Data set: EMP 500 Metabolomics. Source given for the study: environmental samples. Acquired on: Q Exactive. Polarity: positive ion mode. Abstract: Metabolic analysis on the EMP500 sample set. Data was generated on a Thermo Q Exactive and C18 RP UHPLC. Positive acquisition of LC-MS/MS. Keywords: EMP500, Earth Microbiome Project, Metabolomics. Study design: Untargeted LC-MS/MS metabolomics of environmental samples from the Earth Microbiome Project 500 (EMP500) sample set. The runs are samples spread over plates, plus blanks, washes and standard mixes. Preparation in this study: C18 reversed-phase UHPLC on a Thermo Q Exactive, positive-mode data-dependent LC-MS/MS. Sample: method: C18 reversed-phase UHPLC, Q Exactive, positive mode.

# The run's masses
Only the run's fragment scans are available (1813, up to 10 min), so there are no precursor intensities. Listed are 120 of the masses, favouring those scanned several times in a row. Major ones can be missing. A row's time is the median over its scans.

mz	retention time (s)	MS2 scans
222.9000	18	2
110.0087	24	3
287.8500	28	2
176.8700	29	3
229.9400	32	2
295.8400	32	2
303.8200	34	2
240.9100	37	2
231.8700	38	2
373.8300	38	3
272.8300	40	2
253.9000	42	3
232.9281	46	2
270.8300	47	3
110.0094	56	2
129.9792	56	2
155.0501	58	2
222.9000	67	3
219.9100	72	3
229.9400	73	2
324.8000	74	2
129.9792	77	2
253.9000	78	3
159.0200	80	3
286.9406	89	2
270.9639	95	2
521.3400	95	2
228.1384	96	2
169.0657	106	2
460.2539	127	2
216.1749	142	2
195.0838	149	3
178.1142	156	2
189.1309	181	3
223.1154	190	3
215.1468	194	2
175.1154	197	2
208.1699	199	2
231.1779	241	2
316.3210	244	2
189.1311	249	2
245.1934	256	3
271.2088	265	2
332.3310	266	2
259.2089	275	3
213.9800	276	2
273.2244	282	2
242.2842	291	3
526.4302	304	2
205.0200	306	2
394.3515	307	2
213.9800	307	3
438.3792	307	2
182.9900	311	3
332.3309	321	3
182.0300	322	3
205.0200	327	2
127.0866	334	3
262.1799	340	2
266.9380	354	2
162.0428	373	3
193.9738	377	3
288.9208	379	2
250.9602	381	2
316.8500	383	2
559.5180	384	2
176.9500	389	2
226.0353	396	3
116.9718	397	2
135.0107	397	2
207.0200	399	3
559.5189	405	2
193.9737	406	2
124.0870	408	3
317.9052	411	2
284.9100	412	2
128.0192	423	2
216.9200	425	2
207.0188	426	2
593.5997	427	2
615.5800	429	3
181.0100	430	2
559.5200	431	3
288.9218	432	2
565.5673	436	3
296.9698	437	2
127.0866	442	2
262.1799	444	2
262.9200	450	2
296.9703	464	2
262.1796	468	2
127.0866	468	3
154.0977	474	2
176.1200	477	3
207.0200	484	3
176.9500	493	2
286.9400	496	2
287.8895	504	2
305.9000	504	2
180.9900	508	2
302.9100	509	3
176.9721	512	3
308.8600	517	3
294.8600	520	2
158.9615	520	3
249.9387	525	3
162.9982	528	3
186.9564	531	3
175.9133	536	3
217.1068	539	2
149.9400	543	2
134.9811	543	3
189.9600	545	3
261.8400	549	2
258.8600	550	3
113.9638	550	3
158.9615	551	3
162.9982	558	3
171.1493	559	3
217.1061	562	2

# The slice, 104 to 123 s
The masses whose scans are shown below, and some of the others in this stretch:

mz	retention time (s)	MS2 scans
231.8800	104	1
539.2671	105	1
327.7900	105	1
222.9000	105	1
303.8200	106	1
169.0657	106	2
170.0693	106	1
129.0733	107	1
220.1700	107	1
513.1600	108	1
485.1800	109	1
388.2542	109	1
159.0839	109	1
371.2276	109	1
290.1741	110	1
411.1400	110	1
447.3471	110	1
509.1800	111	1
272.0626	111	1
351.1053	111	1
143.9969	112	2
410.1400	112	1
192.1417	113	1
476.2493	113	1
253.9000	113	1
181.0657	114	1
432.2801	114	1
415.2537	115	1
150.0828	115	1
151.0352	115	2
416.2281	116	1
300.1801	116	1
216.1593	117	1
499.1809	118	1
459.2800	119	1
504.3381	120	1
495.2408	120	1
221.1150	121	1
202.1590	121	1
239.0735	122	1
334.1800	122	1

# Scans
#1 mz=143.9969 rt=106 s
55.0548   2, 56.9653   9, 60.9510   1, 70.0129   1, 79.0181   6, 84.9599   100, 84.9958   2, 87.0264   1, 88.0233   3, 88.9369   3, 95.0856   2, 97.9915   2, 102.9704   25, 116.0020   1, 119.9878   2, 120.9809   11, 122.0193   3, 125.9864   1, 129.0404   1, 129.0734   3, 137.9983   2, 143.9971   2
Likely inorganic or metal-containing ion.

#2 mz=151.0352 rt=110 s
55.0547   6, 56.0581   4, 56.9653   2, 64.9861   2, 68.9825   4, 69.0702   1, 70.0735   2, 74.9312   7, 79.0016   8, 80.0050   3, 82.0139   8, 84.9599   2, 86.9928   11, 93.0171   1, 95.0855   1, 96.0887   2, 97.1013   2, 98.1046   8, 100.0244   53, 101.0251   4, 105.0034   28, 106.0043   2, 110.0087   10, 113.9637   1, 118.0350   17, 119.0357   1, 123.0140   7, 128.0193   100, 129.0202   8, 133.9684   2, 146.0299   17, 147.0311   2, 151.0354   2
Probably not a sample metabolite as such: magnesium adduct ion, MgC5H7N2O2+. A better scan would help confirm this.

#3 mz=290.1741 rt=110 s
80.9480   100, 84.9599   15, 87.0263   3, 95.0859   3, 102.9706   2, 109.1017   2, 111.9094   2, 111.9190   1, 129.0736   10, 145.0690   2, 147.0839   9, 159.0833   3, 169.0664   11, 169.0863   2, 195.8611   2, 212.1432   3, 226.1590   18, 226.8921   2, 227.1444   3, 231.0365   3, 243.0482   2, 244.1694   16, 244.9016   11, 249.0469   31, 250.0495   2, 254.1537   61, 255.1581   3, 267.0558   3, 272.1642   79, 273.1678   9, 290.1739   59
The ion is C17H24NO3+. A better scan would help confirm this.

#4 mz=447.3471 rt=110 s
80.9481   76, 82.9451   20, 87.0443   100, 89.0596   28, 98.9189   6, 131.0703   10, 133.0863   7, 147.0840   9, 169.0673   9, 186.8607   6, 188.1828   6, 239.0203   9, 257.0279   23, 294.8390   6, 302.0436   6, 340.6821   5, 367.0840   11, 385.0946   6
The ion is C28H47O4+. Much of the strong signal is not assigned to this ion.

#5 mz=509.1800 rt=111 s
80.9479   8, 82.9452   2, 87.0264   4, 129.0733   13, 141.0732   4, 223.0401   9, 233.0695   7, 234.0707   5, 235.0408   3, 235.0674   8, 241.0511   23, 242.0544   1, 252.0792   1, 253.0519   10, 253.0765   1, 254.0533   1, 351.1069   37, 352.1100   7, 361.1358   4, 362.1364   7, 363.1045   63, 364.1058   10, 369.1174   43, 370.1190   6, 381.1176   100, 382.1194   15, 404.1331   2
Candidate ion formulas, none certain: C20H33N2O11S+ 0.32. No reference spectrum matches.

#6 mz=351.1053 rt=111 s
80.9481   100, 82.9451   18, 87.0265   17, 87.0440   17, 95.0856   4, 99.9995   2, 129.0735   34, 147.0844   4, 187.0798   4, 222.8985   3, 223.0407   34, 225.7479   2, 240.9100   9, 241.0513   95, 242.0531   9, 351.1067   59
Tentative composition C15H20NaO8+. Another ion of the same compound would help confirm this.

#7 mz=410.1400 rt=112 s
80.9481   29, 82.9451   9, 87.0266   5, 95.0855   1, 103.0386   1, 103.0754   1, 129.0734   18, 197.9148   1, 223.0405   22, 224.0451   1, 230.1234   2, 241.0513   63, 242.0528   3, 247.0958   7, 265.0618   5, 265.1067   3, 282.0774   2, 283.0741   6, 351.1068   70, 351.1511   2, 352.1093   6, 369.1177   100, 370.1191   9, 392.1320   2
Candidate ion formulas, none certain: C21H25NNaO4S+ 0.10. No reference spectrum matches.

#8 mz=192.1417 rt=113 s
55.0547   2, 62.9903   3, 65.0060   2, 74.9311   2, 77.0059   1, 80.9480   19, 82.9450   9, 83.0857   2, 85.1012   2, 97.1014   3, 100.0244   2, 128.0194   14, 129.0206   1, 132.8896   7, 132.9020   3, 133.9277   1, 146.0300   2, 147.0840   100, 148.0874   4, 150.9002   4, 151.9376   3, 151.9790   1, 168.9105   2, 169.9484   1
Mass differences fit C2H7N to 147.0840. Candidate ion formulas, none certain: C9H22NOS+ 0.17. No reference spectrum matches.

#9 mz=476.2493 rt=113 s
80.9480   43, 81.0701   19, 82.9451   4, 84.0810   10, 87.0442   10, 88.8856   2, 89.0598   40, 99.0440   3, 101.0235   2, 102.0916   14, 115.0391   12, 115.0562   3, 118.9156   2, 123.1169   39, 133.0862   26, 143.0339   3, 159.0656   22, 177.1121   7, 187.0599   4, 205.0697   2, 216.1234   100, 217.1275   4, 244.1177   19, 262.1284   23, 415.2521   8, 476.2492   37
Formula: undetermined. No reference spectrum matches.

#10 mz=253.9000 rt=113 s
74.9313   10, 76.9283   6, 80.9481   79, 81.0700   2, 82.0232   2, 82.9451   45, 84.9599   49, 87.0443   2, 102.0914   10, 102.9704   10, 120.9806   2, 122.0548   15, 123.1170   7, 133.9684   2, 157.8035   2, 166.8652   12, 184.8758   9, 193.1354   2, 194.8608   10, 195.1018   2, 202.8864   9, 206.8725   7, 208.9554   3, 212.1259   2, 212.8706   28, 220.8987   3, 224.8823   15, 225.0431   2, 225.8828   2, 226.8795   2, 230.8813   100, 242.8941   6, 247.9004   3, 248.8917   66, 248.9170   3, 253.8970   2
Likely inorganic or metal-containing ion.

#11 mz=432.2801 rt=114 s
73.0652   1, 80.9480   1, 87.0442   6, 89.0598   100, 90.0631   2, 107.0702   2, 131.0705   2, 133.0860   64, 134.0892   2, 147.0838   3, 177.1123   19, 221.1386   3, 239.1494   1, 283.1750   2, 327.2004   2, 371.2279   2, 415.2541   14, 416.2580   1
Likely Nonaethylene glycol, OCCOCCOCCOCCOCCOCCOCCOCCOCCO (C18H38O10, [M+NH4]+). Likely class: Organooxygen compounds.
Possible structures for C18H38O10 [M+NH4]+ (probability):
- Nonaethylene glycol, OCCOCCOCCOCCOCCOCCOCCOCCOCCO, p=88%
- other, p=12%
Assigned peaks:
- 87.0442: C4H7O2+
- 89.0598: C4H9O2+
- 133.0860: C6H13O3+
- 177.1123: C8H17O4+
- 415.2541: C18H39O10+ (loss of NH3)

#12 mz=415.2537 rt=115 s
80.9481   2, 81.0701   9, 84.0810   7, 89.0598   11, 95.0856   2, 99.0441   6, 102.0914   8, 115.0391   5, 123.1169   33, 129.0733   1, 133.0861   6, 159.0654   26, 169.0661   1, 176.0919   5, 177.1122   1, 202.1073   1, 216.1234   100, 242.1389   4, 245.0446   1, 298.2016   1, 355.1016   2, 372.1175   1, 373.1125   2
Appears at about the same time as scan 11, and the two masses fit one molecule, C18H38O10, as [M+NH4]+ there and [M+H]+ here. So this ion is probably C18H39O10+.

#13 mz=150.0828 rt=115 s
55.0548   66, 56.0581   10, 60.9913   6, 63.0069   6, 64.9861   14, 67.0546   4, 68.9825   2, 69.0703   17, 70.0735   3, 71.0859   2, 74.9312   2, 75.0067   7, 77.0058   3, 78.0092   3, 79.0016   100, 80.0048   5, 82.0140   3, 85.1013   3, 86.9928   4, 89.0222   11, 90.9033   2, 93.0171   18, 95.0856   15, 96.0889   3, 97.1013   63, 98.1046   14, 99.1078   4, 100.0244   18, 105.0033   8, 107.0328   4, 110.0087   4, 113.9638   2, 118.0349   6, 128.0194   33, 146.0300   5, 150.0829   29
Formula: undetermined. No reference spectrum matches.

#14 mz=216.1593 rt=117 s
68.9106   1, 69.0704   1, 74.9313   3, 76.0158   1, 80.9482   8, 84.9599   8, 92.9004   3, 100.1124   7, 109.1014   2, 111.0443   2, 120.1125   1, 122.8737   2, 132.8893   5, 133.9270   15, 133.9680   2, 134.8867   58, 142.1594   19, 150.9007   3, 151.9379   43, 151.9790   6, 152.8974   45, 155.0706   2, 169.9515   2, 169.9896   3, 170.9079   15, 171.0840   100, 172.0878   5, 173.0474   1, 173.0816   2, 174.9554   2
Tentative composition C11H22NO3+. Much of the strong signal is not assigned to this ion.

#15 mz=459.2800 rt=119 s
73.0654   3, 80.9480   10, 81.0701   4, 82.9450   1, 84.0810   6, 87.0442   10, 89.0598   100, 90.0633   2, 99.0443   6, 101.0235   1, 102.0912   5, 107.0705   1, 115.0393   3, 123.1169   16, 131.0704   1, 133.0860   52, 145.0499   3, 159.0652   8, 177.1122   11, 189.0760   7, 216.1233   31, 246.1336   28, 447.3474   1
Likely decaethylene glycol, OCCOCCOCCOCCOCCOCCOCCOCCOCCOCCO (C20H42O11, [M+H]+).
Possible structures for C20H42O11 [M+H]+ (probability):
- decaethylene glycol, OCCOCCOCCOCCOCCOCCOCCOCCOCCOCCO, p=76%
- other, p=24%
Assigned peaks:
- 81.0701: C6H9+
- 87.0442: C4H7O2+
- 89.0598: C4H9O2+
- 99.0443: C5H7O2+
- 123.1169: C9H15+
- 133.0860: C6H13O3+
- 159.0652: C7H11O4+
- 177.1122: C8H17O4+
- 189.0760: C8H13O5+

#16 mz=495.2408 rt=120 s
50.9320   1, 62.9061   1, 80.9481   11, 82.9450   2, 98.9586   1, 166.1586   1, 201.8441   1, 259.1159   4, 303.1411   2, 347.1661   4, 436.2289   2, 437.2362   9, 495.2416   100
Tentative composition C20H40NaO12+. A better scan would help confirm this.

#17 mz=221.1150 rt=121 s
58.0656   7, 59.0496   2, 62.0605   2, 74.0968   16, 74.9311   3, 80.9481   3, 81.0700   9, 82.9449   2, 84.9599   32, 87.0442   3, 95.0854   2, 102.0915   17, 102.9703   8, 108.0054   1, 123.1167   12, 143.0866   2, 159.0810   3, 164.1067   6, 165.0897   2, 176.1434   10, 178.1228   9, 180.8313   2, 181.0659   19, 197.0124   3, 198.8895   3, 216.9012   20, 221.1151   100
Formula: undetermined. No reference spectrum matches.

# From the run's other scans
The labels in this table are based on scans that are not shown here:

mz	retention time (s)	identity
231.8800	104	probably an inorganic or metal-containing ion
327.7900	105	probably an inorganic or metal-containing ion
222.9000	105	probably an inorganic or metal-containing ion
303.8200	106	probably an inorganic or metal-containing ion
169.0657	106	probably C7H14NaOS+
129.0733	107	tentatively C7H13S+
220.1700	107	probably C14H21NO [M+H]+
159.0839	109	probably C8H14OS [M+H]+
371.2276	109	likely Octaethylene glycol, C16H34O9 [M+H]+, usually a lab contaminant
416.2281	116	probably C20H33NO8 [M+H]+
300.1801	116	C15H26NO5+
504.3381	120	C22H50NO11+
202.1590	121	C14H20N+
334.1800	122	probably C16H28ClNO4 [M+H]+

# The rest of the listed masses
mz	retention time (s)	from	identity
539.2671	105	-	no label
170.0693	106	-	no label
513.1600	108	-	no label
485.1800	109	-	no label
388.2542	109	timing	probably [M+NH4]+ of the molecule that gives 371.2276 (likely Octaethylene glycol), usually a lab contaminant
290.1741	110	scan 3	probably C17H24NO3+
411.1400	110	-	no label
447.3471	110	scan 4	probably C28H47O4+ (the spectrum may be mixed)
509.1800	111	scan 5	no label
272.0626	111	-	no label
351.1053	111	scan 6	tentatively C15H20NaO8+
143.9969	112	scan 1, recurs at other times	probably an inorganic or metal-containing ion (perhaps background, or a peak's tail)
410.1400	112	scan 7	no label
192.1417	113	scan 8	no label
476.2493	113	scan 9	no label
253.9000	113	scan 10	probably an inorganic or metal-containing ion
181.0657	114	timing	probably [M+Na]+ of the molecule that gives 159.0839 (C8H14OS)
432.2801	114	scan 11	likely Nonaethylene glycol, C18H38O10 [M+NH4]+, usually a lab contaminant
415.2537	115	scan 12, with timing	probably [M+H]+ of the molecule that gives 432.2801 (likely Nonaethylene glycol), usually a lab contaminant
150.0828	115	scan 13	no label
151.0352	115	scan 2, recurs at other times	probably a magnesium adduct ion (perhaps background, or a peak's tail)
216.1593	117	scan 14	tentatively C11H22NO3+ (the spectrum may be mixed)
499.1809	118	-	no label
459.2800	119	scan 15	likely decaethylene glycol, C20H42O11 [M+H]+, usually a lab contaminant
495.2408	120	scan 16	tentatively C20H40NaO12+
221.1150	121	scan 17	no label
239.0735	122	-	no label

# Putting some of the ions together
- At 109 s, 2 masses probably come from one molecule, C8H14OS: 159.0839 [M+H]+ and 181.0657 [M+Na]+.
- At 109 s, 2 masses probably come from one molecule, likely Octaethylene glycol (C16H34O9), usually a lab contaminant: 371.2276 [M+H]+ and 388.2542 [M+NH4]+.
- At 114 s, 2 masses probably come from one molecule, likely Nonaethylene glycol (C18H38O10), usually a lab contaminant: 432.2801 [M+NH4]+ and 415.2537 [M+H]+.